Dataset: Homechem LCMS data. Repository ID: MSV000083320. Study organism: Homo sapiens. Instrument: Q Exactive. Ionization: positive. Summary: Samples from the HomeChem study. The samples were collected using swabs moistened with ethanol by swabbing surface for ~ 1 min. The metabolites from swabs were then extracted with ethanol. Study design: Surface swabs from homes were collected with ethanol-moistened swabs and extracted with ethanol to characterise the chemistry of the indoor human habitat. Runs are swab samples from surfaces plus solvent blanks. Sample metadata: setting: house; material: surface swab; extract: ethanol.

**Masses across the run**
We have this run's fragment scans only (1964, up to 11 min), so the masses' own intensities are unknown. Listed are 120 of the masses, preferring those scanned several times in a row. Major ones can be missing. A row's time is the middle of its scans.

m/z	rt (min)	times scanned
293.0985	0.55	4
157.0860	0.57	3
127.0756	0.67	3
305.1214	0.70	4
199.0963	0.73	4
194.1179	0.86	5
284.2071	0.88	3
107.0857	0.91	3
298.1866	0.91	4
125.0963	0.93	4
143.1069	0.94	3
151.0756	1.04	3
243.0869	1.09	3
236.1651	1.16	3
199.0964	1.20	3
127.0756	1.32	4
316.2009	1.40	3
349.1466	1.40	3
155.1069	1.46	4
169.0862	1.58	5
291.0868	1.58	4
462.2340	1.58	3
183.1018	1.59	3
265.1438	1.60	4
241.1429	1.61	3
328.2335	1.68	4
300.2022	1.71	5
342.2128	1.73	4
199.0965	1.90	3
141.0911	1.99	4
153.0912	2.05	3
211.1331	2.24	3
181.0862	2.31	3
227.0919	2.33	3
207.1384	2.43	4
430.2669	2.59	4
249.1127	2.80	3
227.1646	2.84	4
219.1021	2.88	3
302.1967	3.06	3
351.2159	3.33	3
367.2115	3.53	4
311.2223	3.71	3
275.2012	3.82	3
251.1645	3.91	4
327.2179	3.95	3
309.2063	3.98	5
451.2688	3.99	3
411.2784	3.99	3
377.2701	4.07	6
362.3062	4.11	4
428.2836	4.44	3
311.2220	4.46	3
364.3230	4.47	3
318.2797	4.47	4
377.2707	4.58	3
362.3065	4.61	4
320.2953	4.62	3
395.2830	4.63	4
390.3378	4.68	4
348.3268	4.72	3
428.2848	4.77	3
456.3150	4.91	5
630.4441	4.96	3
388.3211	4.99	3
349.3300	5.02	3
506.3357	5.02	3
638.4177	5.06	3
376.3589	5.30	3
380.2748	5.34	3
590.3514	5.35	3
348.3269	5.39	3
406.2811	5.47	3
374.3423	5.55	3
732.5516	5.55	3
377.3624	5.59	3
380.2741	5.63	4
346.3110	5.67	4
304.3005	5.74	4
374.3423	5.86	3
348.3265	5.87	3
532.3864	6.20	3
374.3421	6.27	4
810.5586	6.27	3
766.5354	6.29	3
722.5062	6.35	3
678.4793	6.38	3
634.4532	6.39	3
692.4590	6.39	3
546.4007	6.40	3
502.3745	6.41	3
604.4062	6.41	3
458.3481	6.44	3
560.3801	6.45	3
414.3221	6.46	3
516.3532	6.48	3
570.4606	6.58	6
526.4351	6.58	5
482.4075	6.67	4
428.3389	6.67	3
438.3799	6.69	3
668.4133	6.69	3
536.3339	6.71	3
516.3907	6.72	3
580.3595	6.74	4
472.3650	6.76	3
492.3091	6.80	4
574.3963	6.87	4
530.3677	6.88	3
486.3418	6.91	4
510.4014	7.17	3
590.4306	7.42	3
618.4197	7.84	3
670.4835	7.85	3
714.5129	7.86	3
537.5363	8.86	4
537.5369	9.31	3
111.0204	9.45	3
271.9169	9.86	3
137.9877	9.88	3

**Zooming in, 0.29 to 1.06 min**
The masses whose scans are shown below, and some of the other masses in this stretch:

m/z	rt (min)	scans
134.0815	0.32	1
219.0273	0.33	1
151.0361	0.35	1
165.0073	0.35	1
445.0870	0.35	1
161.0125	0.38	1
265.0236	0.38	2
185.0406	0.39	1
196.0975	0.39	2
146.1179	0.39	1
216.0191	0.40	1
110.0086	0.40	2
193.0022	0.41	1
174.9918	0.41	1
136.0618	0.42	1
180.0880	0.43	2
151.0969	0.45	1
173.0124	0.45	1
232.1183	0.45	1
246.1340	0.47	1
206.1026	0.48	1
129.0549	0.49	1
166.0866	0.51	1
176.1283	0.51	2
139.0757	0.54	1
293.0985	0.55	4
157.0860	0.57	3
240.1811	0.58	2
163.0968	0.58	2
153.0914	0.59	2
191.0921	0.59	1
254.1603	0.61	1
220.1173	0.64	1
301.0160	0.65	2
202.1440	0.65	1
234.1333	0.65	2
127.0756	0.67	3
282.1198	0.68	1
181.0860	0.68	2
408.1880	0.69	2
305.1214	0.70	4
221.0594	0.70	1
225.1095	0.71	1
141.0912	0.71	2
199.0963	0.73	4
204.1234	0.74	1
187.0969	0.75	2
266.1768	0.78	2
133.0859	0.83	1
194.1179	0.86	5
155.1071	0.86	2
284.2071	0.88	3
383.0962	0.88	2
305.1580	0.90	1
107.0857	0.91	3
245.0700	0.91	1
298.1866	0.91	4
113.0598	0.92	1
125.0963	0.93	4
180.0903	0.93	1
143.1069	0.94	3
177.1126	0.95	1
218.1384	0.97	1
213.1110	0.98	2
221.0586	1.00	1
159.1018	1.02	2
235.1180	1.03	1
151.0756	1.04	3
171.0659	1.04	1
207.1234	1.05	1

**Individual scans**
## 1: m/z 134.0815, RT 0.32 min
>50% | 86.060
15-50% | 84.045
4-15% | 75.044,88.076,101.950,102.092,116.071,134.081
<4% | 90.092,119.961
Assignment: Likely formula C5H11NO3 ([M+H]+, ion C5H12NO3+).
Peaks: 75.044 C3H7O2+ loss of C2H5NO | 84.045 C4H6NO+ | 86.060 C4H8NO+ loss of CH4O2 | 88.076 C4H10NO+ loss of CH2O2 | 116.071 C5H10NO2+ loss of H2O | 134.081 C5H12NO3+ (precursor)

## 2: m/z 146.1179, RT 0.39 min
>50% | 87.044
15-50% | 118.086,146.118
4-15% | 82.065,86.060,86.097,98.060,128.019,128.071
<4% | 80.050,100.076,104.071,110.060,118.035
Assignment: The ion is C7H16NO2+. Likely class: Carboxylic acids and derivatives.
Peaks: 82.065 C5H8N+ | 86.060 C4H8NO+ loss of C3H8O | 86.097 C5H12N+ loss of C2H4O2 | 87.044 C4H7O2+ loss of C3H9N | 98.060 C5H8NO+ | 118.086 C5H12NO2+ loss of C2H4 | 146.118 C7H16NO2+ (precursor)

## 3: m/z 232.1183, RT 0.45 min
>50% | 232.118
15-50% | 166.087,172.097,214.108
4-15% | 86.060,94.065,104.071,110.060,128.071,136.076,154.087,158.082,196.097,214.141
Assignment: The ion is C10H18NO5+.
Peaks: 86.060 C4H8NO+ loss of C6H10O4 | 94.065 C6H8N+ loss of C4H10O5 | 104.071 C4H10NO2+ loss of C6H8O3 | 110.060 C6H8NO+ loss of C4H10O4 | 128.071 C6H10NO2+ loss of C4H8O3 | 136.076 C8H10NO+ | 154.087 C8H12NO2+ loss of C2H6O3 | 158.082 C7H12NO3+ loss of C3H6O2 | 166.087 C9H12NO2+ | 172.097 C8H14NO3+ loss of C2H4O2 | 196.097 C10H14NO3+ loss of 2 H2O | 214.108 C10H16NO4+ loss of H2O | 232.118 C10H18NO5+ (precursor)

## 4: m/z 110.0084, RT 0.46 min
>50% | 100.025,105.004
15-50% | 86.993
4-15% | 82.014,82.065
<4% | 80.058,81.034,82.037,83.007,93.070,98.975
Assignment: Probably not a sample metabolite as such: magnesium adduct ion, MgC3H4NO2+.

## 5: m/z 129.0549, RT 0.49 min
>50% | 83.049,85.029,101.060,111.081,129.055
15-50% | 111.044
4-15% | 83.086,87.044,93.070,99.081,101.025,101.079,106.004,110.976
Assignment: The ion is C6H9O3+.
Peaks: 83.049 C5H7O+ loss of CH2O2 | 85.029 C4H5O2+ loss of C2H4O | 87.044 C4H7O2+ loss of C2H2O | 101.060 C5H9O2+ loss of CO | 111.044 C6H7O2+ loss of H2O | 129.055 C6H9O3+ (precursor)

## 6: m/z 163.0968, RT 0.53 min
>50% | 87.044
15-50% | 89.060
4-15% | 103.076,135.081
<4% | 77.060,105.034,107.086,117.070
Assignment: Likely formula C7H14O4 ([M+H]+, ion C7H15O4+).
Peaks: 87.044 C4H7O2+ loss of C3H8O2 | 89.060 C4H9O2+ loss of C3H6O2 | 103.076 C5H11O2+ loss of C2H4O2

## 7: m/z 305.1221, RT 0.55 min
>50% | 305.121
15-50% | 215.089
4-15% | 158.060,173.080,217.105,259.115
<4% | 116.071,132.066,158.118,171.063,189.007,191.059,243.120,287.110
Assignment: Likely formula C11H22O8 ([M+Na]+, ion C11H22NaO8+). A better scan would help confirm this.
Peaks: 171.063 C6H12NaO4+ loss of C5H10O4 | 215.089 C8H16NaO5+ loss of C3H6O3 | 217.105 C8H18NaO5+ loss of C3H4O3 | 243.120 C10H20NaO5+ loss of CH2O3 | 259.115 C10H20NaO6+ loss of CH2O2 | 287.110 C11H20NaO7+ loss of H2O | 305.121 C11H22NaO8+ (precursor)
Ranked candidates for C11H22O8 [M+Na]+: O=C(O)C(O)COCCOCCOCCOCCO (in silico) (16%) | other (84%)

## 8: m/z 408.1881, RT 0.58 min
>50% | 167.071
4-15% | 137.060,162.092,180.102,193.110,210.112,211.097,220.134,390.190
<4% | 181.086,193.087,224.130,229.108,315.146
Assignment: Likely formula C17H26O10 ([M+NH4]+, ion C17H30NO10+).
Peaks: 137.060 C8H9O2+ | 162.092 C10H12NO+ | 167.071 C9H11O3+ | 180.102 C10H14NO2+ | 210.112 C11H16NO3+ loss of C6H14O7 | 211.097 C11H15O4+ loss of C6H15NO6 | 220.134 C13H18NO2+
Ranked candidates for C17H26O10 [M+NH4]+: COc1cc(CC(O)CO)cc(OC)c1OC1OC(CO)C(O)C(O)C1O (52%) | Todatriol glucoside, COc1cc(CC(O)COC2OC(CO)C(O)C(O)C2O)cc(O)c1OC (10%) | COc1cc(CC(O)COC2OC(CO)C(O)C(O)C2O)cc(OC)c1O (6%) | other (32%)

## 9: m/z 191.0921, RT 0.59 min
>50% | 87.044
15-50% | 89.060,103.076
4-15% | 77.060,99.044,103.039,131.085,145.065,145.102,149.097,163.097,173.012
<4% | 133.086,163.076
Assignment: The ion is C8H15O5+.
Peaks: 77.060 C3H9O2+ loss of C5H6O3 | 87.044 C4H7O2+ loss of C4H8O3 | 89.060 C4H9O2+ loss of C4H6O3 | 99.044 C5H7O2+ loss of C3H8O3 | 103.039 C4H7O3+ loss of C4H8O2 | 103.076 C5H11O2+ loss of C3H4O3 | 163.097 C7H15O4+ loss of CO

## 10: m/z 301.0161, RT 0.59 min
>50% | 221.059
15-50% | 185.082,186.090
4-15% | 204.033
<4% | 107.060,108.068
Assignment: Candidate ion formulas, none certain: C10H10ClN4O3S+, score 0.38. Neutral losses: SO3 to 221.059.

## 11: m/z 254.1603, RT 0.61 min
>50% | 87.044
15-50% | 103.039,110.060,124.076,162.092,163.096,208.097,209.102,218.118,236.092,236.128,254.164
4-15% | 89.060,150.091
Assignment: The ion is C10H24NO6+. This ion alone may not settle the call.
Peaks: 87.044 C4H7O2+ | 89.060 C4H9O2+ loss of C6H15NO4 | 103.039 C4H7O3+ | 110.060 C6H8NO+ | 124.076 C7H10NO+ | 150.091 C9H12NO+ | 163.096 C7H15O4+ loss of C3H9NO2 | 209.102 C8H17O6+ loss of C2H7N

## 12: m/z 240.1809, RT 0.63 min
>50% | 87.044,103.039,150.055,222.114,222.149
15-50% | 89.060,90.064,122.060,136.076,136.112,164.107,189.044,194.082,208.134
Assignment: The ion is C10H26NO5+. A better scan would help confirm this.

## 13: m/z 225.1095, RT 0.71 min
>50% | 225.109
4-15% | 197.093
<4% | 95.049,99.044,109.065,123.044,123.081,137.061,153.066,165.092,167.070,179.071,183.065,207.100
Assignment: Best ion formula, uncertain: C10H18NaO4+. A better scan would help confirm this.

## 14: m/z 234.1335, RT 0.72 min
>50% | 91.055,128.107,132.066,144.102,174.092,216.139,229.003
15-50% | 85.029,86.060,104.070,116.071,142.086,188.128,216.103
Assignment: Likely formula C10H19NO5 ([M+H]+, ion C10H20NO5+). A better scan would help confirm this.
Peaks: 85.029 C4H5O2+ loss of C6H15NO3 | 86.060 C4H8NO+ loss of C6H12O4 | 91.055 C7H7+ | 104.070 C4H10NO2+ loss of C6H10O3 | 116.071 C5H10NO2+ loss of C5H10O3 | 128.107 C7H14NO+ loss of C3H6O4 | 132.066 C5H10NO3+ loss of C5H10O2 | 142.086 C7H12NO2+ loss of C3H8O3 | 144.102 C7H14NO2+ loss of C3H6O3 | 188.128 C9H18NO3+ loss of CH2O2

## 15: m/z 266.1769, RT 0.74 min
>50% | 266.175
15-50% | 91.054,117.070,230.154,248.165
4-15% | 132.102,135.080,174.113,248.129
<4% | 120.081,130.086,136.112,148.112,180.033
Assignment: Best ion formula, uncertain: C15H24NO3+.
Peaks: 91.054 C7H7+ loss of C8H17NO3 | 117.070 C9H9+ loss of C6H15NO3 | 120.081 C8H10N+ loss of C7H14O3 | 130.086 C6H12NO2+ loss of C9H12O | 132.102 C6H14NO2+ loss of C9H10O | 135.080 C9H11O+ loss of C6H13NO2 | 136.112 C9H14N+ loss of C6H10O3 | 148.112 C10H14N+ loss of C5H10O3 | 174.113 C8H16NO3+ loss of C7H8 | 230.154 C15H20NO+ loss of 2 H2O | 248.165 C15H22NO2+ loss of H2O | 266.175 C15H24NO3+ (precursor)

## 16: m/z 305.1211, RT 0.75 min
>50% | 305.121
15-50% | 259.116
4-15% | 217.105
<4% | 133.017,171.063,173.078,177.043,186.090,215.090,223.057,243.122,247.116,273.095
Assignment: Likely formula C11H22O8 ([M+Na]+, ion C11H22NaO8+).
Peaks: 215.090 C8H16NaO5+ loss of C3H6O3 | 217.105 C8H18NaO5+ loss of C3H4O3 | 243.122 C10H20NaO5+ loss of CH2O3 | 259.116 C10H20NaO6+ loss of CH2O2 | 273.095 C10H18NaO7+ loss of CH4O | 305.121 C11H22NaO8+ (precursor)
Ranked candidates for C11H22O8 [M+Na]+: O=C(O)C(O)COCCOCCOCCOCCO (in silico) (20%) | other (80%)

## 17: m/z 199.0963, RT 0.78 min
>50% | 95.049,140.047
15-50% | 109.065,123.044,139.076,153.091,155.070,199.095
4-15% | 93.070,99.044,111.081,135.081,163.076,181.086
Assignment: Likely formula C10H14O4 ([M+H]+, ion C10H15O4+). A better scan would help confirm this.
Peaks: 93.070 C7H9+ loss of C3H6O4 | 95.049 C6H7O+ loss of C4H8O3 | 99.044 C5H7O2+ loss of C5H8O2 | 109.065 C7H9O+ loss of C3H6O3 | 111.081 C7H11O+ loss of C3H4O3 | 123.044 C7H7O2+ loss of C3H8O2 | 135.081 C9H11O+ loss of CH2O2 + H2O | 139.076 C8H11O2+ loss of C2H4O2 | 140.047 C7H8O3+• | 153.091 C9H13O2+ loss of CH2O2 | 155.070 C8H11O3+ loss of C2H4O | 163.076 C10H11O2+ loss of 2 H2O | 181.086 C10H13O3+ loss of H2O | 199.095 C10H15O4+ (precursor)

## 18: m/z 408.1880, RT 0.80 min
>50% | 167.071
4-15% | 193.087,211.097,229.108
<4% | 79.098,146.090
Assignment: [M+NH4]+ of C17H26O10; a weak lead is COc1cc(CC(O)CO)cc(OC)c1OC1OC(CO)C(O)C(O)C1O or something close to it.
Peaks: 167.071 C9H11O3+ | 193.087 C11H13O3+ | 211.097 C11H15O4+ loss of C6H15NO6 | 229.108 C11H17O5+ loss of C6H13NO5

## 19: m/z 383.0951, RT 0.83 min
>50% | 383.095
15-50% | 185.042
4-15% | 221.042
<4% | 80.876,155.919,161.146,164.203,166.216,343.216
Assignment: Best ion formula, uncertain: C15H20NaO10+.
Peaks: 185.042 C6H10NaO5+ loss of C9H10O5 | 221.042 C9H10NaO5+ loss of C6H10O5 | 383.095 C15H20NaO10+ (precursor)
Ranked candidates for C15H20O10 [M+Na]+: Glucosyringic acid, COc1cc(C(=O)O)cc(OC)c1OC1OC(CO)C(O)C(O)C1O (7%) | Benzoic acid + 1O, 2MeO, O-Hex, COc1cc(C(=O)OC2OC(CO)C(O)C(O)C2O)cc(OC)c1O (7%) | COc1cc(C(=O)O)cc(CO)c1OC1OC(CO)C(O)C(O)C1O (7%) | COc1cc(C(=O)OC2OC(CO)C(O)C(O)C2O)cc(O)c1OC (7%) | COc1cc(C(=O)O)c(OC)cc1OC1OC(CO)C(O)C(O)C1O (in silico) (5%) | other (67%)

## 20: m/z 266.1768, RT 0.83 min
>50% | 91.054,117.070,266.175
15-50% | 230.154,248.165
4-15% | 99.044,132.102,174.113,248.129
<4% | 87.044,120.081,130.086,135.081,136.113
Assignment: Best ion formula, uncertain: C15H24NO3+.
Peaks: 87.044 C4H7O2+ loss of C11H17NO | 91.054 C7H7+ loss of C8H17NO3 | 99.044 C5H7O2+ loss of C10H17NO | 117.070 C9H9+ loss of C6H15NO3 | 120.081 C8H10N+ loss of C7H14O3 | 130.086 C6H12NO2+ loss of C9H12O | 132.102 C6H14NO2+ loss of C9H10O | 135.081 C9H11O+ loss of C6H13NO2 | 136.113 C9H14N+ loss of C6H10O3 | 174.113 C8H16NO3+ loss of C7H8 | 230.154 C15H20NO+ loss of 2 H2O | 248.165 C15H22NO2+ loss of H2O | 266.175 C15H24NO3+ (precursor)

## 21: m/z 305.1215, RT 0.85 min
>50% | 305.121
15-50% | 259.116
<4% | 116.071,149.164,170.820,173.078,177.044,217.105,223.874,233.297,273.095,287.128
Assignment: Likely formula C11H22O8 ([M+Na]+, ion C11H22NaO8+).
Peaks: 217.105 C8H18NaO5+ loss of C3H4O3 | 259.116 C10H20NaO6+ loss of CH2O2 | 273.095 C10H18NaO7+ loss of CH4O | 305.121 C11H22NaO8+ (precursor)
Ranked candidates for C11H22O8 [M+Na]+: O=C(O)C(O)COCCOCCOCCOCCO (in silico) (20%) | other (80%)

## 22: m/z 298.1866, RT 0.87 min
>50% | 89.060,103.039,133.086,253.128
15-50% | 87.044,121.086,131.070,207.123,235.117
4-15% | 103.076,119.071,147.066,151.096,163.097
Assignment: Likely formula C12H24O7 ([M+NH4]+, ion C12H28NO7+). Likely class: Carboxylic acids and derivatives.
Peaks: 87.044 C4H7O2+ | 89.060 C4H9O2+ | 103.039 C4H7O3+ | 103.076 C5H11O2+ loss of C7H17NO5 | 119.071 C5H11O3+ loss of C7H17NO4 | 121.086 C5H13O3+ loss of C7H15NO4 | 131.070 C6H11O3+ | 133.086 C6H13O3+ loss of C6H15NO4 | 147.066 C6H11O4+ | 151.096 C6H15O4+ loss of C6H13NO3 | 163.097 C7H15O4+ loss of C5H13NO3 | 207.123 C9H19O5+ loss of C3H9NO2 | 235.117 C10H19O6+ | 253.128 C10H21O7+ loss of C2H7N
Ranked candidates for C12H24O7 [M+NH4]+: CCOC(=O)COCCOCCOCCOCCO (48%) | other (52%)

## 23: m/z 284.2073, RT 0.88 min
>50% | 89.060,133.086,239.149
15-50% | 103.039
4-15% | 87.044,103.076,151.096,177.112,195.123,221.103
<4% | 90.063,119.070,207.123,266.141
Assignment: Tentatively 3,6,9,12,15-Pentaoxaheptadecan-1-ol, CCOCCOCCOCCOCCOCCO (C12H26O6, [M+NH4]+). Likely class: Organooxygen compounds.
Peaks: 87.044 C4H7O2+ | 89.060 C4H9O2+ | 103.039 C4H7O3+ | 103.076 C5H11O2+ | 133.086 C6H13O3+ | 151.096 C6H15O4+ loss of C6H15NO2 | 195.123 C8H19O5+ loss of C4H11NO | 239.149 C10H23O6+ loss of C2H7N
Ranked candidates for C12H26O6 [M+NH4]+: 3,6,9,12,15-Pentaoxaheptadecan-1-ol, CCOCCOCCOCCOCCOCCO (54%) | other (46%)

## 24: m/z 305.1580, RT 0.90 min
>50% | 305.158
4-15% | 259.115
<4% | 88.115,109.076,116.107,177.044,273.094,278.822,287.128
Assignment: Likely Hexaethylene glycol, OCCOCCOCCOCCOCCOCCO (C12H26O7, [M+Na]+). Likely class: Organooxygen compounds. This ion alone may not settle the call.
Peaks: 259.115 C10H20NaO6+ loss of C2H6O | 305.158 C12H26NaO7+ (precursor)

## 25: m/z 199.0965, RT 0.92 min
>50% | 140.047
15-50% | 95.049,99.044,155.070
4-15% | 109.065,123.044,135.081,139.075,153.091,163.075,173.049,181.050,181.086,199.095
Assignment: Likely formula C10H14O4 ([M+H]+, ion C10H15O4+). A better scan would help confirm this.
Peaks: 95.049 C6H7O+ loss of C4H8O3 | 99.044 C5H7O2+ loss of C5H8O2 | 109.065 C7H9O+ loss of C3H6O3 | 123.044 C7H7O2+ loss of C3H8O2 | 135.081 C9H11O+ loss of CH2O2 + H2O | 139.075 C8H11O2+ loss of C2H4O2 | 140.047 C7H8O3+• | 153.091 C9H13O2+ loss of CH2O2 | 155.070 C8H11O3+ loss of C2H4O | 163.075 C10H11O2+ loss of 2 H2O | 181.086 C10H13O3+ loss of H2O | 199.095 C10H15O4+ (precursor)

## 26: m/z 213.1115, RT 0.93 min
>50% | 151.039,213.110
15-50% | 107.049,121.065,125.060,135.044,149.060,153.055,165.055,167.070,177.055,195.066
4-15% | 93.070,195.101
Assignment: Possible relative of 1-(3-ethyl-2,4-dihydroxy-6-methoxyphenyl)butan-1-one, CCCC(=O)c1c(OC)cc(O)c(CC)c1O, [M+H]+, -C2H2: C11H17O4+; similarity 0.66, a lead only. Candidate ion formulas, none certain: C11H17O4+, score 0.83. Assuming C11H17O4+: fragment formulas: 167.070 C9H11O3+, 165.055 C9H9O3+, 153.055 C8H9O3+, 151.039 C8H7O3+, 149.060 C9H9O2+, 135.044 C8H7O2+, 125.060 C7H9O2+, 121.065 C8H9O+, 107.049 C7H7O+, 93.070 C7H9+. Neutral losses: H2O to 195.101, C2H6O to 167.070.

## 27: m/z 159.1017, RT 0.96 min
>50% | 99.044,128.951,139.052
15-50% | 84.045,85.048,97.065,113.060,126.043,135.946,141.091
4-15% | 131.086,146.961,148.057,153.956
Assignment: Likely formula C8H14O3 ([M+H]+, ion C8H15O3+). Much of the strong signal is not assigned to this ion.

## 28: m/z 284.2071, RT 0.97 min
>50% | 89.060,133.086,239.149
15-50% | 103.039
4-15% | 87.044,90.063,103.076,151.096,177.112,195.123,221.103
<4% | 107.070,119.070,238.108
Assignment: Tentatively 3,6,9,12,15-Pentaoxaheptadecan-1-ol, CCOCCOCCOCCOCCOCCO (C12H26O6, [M+NH4]+). Likely class: Organooxygen compounds.
Peaks: 87.044 C4H7O2+ | 89.060 C4H9O2+ | 103.039 C4H7O3+ | 103.076 C5H11O2+ | 133.086 C6H13O3+ | 151.096 C6H15O4+ loss of C6H15NO2 | 195.123 C8H19O5+ loss of C4H11NO | 239.149 C10H23O6+ loss of C2H7N
Ranked candidates for C12H26O6 [M+NH4]+: 3,6,9,12,15-Pentaoxaheptadecan-1-ol, CCOCCOCCOCCOCCOCCO (54%) | other (46%)

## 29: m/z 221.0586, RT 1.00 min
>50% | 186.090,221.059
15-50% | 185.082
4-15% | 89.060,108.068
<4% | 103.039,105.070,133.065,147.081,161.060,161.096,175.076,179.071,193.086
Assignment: Likely formula C10H9ClN4 ([M+H]+, ion C10H10ClN4+). A better scan would help confirm this.
Peaks: 185.082 C10H9N4+ loss of HCl | 186.090 C10H10N4+• | 221.059 C10H10ClN4+ (precursor)

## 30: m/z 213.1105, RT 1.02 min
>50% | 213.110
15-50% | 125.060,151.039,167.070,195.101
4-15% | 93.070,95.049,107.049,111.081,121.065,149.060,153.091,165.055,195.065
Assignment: Best ion formula, uncertain: C9H18NaO4+. A better scan would help confirm this.

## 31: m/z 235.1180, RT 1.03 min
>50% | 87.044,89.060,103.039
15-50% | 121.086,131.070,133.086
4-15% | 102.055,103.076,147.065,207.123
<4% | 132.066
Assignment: Likely formula C10H18O6 ([M+H]+, ion C10H19O6+).
Peaks: 87.044 C4H7O2+ loss of C6H12O4 | 89.060 C4H9O2+ loss of C6H10O4 | 103.039 C4H7O3+ loss of C6H12O3 | 103.076 C5H11O2+ loss of C5H8O4 | 121.086 C5H13O3+ loss of C5H6O3 | 131.070 C6H11O3+ loss of C4H8O3 | 133.086 C6H13O3+ loss of C4H6O3 | 147.065 C6H11O4+ loss of C4H8O2 | 207.123 C9H19O5+ loss of CO
Ranked candidates: O=C1COCCOCCOCCOCCO1 as [M+H]+ (in silico) (12%) | O=C(CO)OCCOCCOCCOCCO as [M+H-H2O]+ (5%) | other (83%)

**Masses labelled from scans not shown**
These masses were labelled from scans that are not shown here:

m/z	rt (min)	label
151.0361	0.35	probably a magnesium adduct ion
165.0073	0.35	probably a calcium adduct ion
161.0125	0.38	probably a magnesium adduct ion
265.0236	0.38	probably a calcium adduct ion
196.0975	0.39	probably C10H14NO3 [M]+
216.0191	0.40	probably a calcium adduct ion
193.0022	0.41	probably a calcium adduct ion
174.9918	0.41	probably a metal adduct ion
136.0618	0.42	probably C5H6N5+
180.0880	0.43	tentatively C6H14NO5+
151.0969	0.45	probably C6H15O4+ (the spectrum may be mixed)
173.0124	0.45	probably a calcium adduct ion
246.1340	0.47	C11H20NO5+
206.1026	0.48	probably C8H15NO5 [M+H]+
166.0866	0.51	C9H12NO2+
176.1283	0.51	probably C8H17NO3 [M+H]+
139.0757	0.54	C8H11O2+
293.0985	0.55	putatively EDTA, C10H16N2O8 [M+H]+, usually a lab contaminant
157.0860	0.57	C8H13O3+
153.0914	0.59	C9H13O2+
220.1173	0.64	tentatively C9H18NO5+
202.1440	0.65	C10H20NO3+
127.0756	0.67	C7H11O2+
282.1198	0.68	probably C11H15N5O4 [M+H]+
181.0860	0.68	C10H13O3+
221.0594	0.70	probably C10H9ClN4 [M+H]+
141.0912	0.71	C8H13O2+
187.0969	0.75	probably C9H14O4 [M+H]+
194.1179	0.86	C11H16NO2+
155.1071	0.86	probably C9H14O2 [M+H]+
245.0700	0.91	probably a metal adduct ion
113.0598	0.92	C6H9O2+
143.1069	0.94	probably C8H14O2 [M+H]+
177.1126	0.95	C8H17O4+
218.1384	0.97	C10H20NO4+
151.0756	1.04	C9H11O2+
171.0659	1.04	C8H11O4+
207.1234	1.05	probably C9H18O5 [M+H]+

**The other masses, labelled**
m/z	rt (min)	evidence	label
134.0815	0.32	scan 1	probably C5H11NO3 [M+H]+
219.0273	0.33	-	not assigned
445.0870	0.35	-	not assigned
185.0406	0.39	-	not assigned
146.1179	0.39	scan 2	C7H16NO2+
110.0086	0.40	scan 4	probably a magnesium adduct ion
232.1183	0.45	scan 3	C10H18NO5+
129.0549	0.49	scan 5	C6H9O3+
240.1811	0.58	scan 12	probably C10H26NO5+
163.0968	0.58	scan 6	probably C7H14O4 [M+H]+
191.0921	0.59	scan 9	C8H15O5+
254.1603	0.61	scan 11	probably C10H24NO6+
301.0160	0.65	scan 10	not assigned
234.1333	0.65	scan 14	probably C10H19NO5 [M+H]+
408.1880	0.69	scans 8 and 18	tentatively COc1cc(CC(O)CO)cc(OC)c1OC1OC(CO)C(O)C(O)C1O or an isomer, C17H26O10 [M+NH4]+
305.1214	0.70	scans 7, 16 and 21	probably C11H22O8 [M+Na]+
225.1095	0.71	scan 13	tentatively C10H18NaO4+
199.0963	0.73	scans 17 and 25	probably C10H14O4 [M+H]+
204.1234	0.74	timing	probably [M+NH4]+ of the molecule that gives 187.0969 (C9H14O4)
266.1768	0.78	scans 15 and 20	tentatively C15H24NO3+
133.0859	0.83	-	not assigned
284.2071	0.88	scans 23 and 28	tentatively 3,6,9,12,15-Pentaoxaheptadecan-1-ol, C12H26O6 [M+NH4]+, usually a lab contaminant
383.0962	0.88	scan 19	tentatively C15H20NaO10+
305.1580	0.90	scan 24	likely Hexaethylene glycol, C12H26O7 [M+Na]+, usually a lab contaminant
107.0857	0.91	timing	probably [M+H-2H2O]+ of the molecule that gives 143.1069 (C8H14O2)
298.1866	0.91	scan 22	probably C12H24O7 [M+NH4]+
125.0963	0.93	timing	probably [M+H-H2O]+ of the molecule that gives 143.1069 (C8H14O2)
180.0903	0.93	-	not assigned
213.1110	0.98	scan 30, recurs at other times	tentatively C9H18NaO4+ (perhaps background, or a peak's tail)
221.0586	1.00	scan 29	probably C10H9ClN4 [M+H]+
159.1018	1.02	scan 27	probably C8H14O3 [M+H]+ (the spectrum may be mixed)
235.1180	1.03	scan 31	probably C10H18O6 [M+H]+

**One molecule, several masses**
- At 0.75 min, 2 masses probably come from one molecule, C9H14O4: 187.0969 [M+H]+ and 204.1234 [M+NH4]+.
- At 0.94 min, 3 masses probably come from one molecule, C8H14O2: 143.1069 [M+H]+, 125.0963 [M+H-H2O]+ and 107.0857 [M+H-2H2O]+.